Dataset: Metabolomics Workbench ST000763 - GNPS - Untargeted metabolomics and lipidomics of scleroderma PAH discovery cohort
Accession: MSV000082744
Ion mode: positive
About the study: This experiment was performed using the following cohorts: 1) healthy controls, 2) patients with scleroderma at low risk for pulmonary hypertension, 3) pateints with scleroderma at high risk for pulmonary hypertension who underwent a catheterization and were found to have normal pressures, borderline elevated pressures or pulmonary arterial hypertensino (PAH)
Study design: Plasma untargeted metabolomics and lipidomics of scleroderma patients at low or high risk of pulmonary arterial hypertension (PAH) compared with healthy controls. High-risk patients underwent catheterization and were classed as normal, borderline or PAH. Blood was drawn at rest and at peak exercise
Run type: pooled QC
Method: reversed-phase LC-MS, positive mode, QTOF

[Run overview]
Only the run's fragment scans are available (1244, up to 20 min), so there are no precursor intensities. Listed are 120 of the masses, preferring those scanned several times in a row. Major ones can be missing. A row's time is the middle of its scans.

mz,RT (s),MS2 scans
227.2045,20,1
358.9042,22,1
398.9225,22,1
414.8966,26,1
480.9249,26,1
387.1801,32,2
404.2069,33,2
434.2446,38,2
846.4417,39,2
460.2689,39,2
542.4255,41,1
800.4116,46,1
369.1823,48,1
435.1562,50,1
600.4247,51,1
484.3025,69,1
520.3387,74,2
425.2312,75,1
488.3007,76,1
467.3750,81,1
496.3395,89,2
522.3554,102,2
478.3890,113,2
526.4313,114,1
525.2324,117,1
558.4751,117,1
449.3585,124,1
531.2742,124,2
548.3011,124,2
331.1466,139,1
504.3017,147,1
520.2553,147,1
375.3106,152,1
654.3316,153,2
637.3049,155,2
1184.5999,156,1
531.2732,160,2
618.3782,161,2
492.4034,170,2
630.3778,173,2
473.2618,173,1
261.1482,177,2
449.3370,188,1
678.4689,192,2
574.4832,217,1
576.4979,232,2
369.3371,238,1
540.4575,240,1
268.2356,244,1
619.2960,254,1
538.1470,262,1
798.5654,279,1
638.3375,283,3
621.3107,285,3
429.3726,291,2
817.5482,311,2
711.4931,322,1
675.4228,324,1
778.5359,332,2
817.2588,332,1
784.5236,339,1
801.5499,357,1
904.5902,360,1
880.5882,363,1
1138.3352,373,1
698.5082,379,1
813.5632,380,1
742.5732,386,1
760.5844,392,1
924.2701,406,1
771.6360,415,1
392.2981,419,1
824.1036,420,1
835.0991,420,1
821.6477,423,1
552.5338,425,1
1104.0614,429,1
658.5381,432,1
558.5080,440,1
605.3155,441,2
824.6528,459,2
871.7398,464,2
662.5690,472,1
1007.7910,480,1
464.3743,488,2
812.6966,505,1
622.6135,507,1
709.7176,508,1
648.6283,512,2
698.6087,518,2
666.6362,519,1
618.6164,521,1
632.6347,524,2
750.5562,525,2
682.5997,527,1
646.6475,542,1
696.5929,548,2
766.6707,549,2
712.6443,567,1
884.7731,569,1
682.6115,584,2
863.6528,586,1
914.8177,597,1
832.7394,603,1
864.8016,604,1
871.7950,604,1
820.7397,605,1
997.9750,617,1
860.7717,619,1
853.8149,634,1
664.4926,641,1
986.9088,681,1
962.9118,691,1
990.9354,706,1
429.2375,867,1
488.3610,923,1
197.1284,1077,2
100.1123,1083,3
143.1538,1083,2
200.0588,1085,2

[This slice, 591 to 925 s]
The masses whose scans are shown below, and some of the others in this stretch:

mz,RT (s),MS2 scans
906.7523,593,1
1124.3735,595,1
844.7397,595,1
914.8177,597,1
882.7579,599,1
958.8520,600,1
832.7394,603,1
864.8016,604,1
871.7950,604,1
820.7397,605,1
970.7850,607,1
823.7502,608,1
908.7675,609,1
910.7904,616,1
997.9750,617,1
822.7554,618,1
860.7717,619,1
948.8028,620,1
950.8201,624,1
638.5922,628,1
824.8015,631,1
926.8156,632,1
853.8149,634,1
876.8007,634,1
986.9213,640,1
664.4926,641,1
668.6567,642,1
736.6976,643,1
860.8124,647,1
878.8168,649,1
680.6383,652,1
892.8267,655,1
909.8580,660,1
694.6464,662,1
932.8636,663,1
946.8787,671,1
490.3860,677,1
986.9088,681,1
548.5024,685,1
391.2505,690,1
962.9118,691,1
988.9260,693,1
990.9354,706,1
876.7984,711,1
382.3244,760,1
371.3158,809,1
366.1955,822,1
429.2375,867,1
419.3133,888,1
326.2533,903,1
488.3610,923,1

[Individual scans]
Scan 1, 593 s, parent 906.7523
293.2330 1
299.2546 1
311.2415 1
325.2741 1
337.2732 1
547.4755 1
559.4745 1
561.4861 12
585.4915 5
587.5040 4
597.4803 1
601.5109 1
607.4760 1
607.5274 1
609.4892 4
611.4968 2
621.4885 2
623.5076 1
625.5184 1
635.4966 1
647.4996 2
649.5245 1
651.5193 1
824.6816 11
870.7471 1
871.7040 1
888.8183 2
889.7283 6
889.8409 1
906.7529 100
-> Assigned ions: 889.7283 C58H97O6+, 824.6816 C52H90NO6+, 621.4885 C41H65O4+, 609.4892 C40H65O4+, 587.5040 C38H67O4+, 561.4861 C36H65O4+. Composition C58H100NO6+; not identified further. (p = 0.99) Likely class: Glycerolipids.

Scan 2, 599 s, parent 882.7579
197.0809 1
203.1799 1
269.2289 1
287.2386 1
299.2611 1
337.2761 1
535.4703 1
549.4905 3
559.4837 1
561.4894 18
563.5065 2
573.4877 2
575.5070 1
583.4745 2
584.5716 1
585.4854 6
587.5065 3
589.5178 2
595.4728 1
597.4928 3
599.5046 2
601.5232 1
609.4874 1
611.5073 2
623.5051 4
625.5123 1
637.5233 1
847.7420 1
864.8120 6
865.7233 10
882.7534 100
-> Fragments: 623.5051 C41H67O4+, 587.5065 C38H67O4+, 585.4854 C38H65O4+, 561.4894 C36H65O4+. Best ion formula, uncertain: C56H100NO6+. (p = 0.75)

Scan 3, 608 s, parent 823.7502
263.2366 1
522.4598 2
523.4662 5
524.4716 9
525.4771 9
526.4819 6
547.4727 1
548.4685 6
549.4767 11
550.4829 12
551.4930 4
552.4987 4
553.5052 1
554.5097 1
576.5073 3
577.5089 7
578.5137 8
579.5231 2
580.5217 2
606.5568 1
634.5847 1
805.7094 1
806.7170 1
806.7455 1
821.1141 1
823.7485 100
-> Fragment formulas: 578.5137 C36H68NO4+, 550.4829 C34H64NO4+, 524.4716 C32H62NO4+. Best ion formula, uncertain: C50H99N2O6+. (p = 0.58)

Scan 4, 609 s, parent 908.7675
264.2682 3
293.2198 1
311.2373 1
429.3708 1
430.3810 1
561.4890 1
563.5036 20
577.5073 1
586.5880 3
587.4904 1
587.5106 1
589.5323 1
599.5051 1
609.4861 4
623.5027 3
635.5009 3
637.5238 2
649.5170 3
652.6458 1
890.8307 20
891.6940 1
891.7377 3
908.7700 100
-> Fragments: 649.5170 C43H69O4+, 635.5009 C42H67O4+, 623.5027 C41H67O4+, 609.4861 C40H65O4+, 563.5036 C36H67O4+, 264.2682 C18H34N+. Level 3: TG 55:7 | C58H98O6 | [M+NH4]+.

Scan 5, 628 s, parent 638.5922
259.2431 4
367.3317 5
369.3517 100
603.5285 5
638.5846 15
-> Likely the lipid CE 16:2 (C43H72O2, [M+NH4]+). (p = 0.71)

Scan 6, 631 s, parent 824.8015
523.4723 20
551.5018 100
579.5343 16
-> Best ion formula, uncertain: C52H106NO5+. Much of the strong signal is not assigned to this ion.

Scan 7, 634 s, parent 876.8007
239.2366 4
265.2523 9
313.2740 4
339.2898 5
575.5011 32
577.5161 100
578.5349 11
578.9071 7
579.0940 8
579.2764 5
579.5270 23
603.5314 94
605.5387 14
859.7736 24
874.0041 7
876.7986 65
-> Assigned product ions: 577.5161 C37H69O4+, 575.5011 C37H67O4+. Composition C55H106NO6+; not identified further. (p = 0.99) Likely class: Glycerolipids.

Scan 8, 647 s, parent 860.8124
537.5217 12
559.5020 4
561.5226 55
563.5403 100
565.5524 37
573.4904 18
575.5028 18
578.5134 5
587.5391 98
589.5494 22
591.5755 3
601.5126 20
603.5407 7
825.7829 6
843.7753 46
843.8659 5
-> Assigned product ions: 587.5391 C39H71O3+, 565.5524 C37H73O3+, 563.5403 C37H71O3+, 561.5226 C37H69O3+. Composition C55H106NO5+; not identified further. (p = 0.99) Likely class: Glycerolipids.

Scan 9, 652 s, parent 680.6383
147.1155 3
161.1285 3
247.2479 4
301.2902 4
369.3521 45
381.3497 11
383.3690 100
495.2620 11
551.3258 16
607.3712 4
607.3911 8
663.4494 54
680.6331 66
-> Fragment formulas: 383.3690 C28H47+, 369.3521 C27H45+. [M+NH4]+ of C46H78O2; probably SE 28:1/18:2, CCCCCC=CCC=CCCCCCCCC(=O)OC1CCC2(C)C(=CCC3C2CCC2(C)C(C(C)CCC(C)C(C)C)CCC32)C1 or a near isomer. (p = 0.79). Likely class: Steroids and steroid derivatives.
Possible structures for C46H78O2 [M+NH4]+ (probability): 45% SE 28:1/18:2, CCCCCC=CCC=CCCCCCCCC(=O)OC1CCC2(C)C(=CCC3C2CCC2(C)C(C(C)CCC(C)C(C)C)CCC32)C1 | 12% CCCCCC=CCC=CCCCCCCCC(=O)OC1CCC2(C)C(=CCC3(C)C2CCC2(C)C(C(C)CCCC(C)C)CCC23)C1 | 4% CCCCCC=CCC=CCCCCCCCC(=O)OC1CCC2(C)C(=CCC3C2CCC2(C)C(C(C)CCCCC(C)C)CCC32)C1 | 39% other

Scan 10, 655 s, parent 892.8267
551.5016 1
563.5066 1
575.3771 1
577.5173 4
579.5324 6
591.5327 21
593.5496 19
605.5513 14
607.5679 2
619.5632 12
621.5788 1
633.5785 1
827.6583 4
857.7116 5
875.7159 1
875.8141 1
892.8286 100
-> Peaks explained: 619.5632 C40H75O4+, 605.5513 C39H73O4+, 593.5496 C38H73O4+, 591.5327 C38H71O4+. Likely formula C56H106O6 ([M+NH4]+, ion C56H110NO6+). (p = 0.93) Likely class: Glycerolipids.

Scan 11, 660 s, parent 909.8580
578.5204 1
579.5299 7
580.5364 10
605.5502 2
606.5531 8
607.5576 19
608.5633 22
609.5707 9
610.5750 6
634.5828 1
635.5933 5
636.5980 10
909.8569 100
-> Composition C56H113N2O6+; not identified further. This ion alone may not settle the call. (p = 0.96)

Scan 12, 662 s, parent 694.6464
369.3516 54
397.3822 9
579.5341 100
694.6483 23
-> Fragment formulas: 397.3822 C29H49+, 369.3516 C27H45+. cholesteryl ester; CE 20:2; C47H80O2; [M+NH4]+.

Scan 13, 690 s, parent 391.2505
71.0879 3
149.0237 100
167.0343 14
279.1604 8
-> Candidate ion formulas, none certain: C23H35O5+ 0.15.

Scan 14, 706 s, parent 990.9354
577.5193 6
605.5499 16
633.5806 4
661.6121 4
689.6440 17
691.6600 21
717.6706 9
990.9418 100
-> Fragments: 691.6600 C45H87O4+, 689.6440 C45H85O4+, 605.5499 C39H73O4+, 577.5193 C37H69O4+. Best ion formula, uncertain: C63H124NO6+.

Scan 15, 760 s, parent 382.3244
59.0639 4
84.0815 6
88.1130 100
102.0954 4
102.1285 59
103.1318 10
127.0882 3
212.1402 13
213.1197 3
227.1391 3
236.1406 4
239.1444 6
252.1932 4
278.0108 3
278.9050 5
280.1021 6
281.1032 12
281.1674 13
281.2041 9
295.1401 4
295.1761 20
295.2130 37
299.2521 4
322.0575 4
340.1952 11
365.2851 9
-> Small ions: 102.1285 C6H16N+, 88.1130 C5H14N+, 84.0815 C5H10N+.

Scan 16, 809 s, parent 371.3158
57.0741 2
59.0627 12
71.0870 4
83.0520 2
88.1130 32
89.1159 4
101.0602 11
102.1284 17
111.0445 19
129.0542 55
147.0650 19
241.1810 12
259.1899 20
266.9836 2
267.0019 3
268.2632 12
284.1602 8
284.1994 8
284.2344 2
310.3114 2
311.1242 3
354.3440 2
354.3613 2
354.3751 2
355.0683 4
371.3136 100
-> Peaks explained: 259.1899 C14H27O4+, 129.0542 C6H9O3+. Likely formula C22H42O4 ([M+H]+, ion C22H43O4+). (p = 0.96) Likely class: Fatty Acyls.

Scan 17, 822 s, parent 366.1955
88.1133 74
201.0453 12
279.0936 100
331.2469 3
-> Candidate ion formulas, none certain: C25H24N3+ 0.55. Under C25H24N3+: assigned product ions: 279.0936 C20H11N2+, 88.1133 C5H14N+.

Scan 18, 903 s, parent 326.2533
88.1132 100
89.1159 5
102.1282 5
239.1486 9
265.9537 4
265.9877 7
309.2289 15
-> Neutral losses: NH3 to 309.2289. Small ions: 88.1132 C5H14N+.

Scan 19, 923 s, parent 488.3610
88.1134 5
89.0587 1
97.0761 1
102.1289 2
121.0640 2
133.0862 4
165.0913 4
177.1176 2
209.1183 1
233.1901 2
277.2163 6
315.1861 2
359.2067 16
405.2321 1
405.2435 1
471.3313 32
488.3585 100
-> Assigned ions: 471.3313 C26H47O7+, 359.2067 C18H31O7+, 165.0913 C10H13O2+. [M+NH4]+ of C26H46O7; a weak lead is CC(C)(C)CC(C)(C)c1ccc(OCCOCCOCCOCCOCCOCCO)cc1 or something close to it. (p = 0.53). Likely class: Benzene and substituted derivatives.
Possible structures for C26H46O7 [M+NH4]+ (probability): 45% CC(C)(C)CC(C)(C)c1ccc(OCCOCCOCCOCCOCCOCCO)cc1 | 55% other

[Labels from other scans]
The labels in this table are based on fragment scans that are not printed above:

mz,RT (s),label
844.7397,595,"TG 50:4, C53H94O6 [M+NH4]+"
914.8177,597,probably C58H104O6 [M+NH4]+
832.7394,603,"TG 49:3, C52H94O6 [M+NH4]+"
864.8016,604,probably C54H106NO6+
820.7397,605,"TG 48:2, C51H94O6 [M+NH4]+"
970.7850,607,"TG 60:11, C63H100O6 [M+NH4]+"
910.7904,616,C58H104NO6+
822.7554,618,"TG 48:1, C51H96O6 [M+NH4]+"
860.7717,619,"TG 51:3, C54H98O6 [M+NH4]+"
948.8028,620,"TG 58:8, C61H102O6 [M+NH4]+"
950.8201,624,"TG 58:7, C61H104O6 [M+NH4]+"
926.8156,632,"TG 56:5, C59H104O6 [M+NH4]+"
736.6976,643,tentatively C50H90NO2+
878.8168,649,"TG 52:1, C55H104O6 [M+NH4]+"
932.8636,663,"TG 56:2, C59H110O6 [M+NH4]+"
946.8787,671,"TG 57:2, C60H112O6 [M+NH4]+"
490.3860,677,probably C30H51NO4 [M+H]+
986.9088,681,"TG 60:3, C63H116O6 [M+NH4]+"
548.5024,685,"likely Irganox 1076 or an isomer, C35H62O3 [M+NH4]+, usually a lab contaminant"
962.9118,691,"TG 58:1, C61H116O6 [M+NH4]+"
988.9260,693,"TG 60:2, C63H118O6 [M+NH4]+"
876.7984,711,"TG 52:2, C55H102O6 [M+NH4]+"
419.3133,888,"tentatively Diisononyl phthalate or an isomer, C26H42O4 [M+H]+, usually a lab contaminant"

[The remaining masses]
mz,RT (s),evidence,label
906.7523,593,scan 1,C58H100NO6+
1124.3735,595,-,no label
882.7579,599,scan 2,tentatively C56H100NO6+
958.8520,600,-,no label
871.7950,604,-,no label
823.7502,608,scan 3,tentatively C50H99N2O6+
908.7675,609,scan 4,"TG 55:7, C58H98O6 [M+NH4]+"
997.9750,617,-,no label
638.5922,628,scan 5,"likely CE 16:2, C43H72O2 [M+NH4]+"
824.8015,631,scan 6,tentatively C52H106NO5+ (the spectrum may be mixed)
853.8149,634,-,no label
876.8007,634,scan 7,C55H106NO6+
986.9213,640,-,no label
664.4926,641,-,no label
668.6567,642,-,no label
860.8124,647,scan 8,C55H106NO5+
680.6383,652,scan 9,"likely SE 28:1/18:2 or an isomer, C46H78O2 [M+NH4]+"
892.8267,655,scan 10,probably C56H106O6 [M+NH4]+
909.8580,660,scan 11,probably C56H113N2O6+
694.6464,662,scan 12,"CE 20:2, C47H80O2 [M+NH4]+"
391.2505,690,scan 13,no label
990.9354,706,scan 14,tentatively C63H124NO6+
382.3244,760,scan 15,no label
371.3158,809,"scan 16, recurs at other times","probably C22H42O4 [M+H]+ (perhaps background, or a peak's tail)"
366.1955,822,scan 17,no label
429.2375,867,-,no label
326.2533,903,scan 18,no label
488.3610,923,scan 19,"tentatively CC(C)(C)CC(C)(C)c1ccc(OCCOCCOCCOCCOCCOCCO)cc1 or an isomer, C26H46O7 [M+NH4]+, usually a lab contaminant"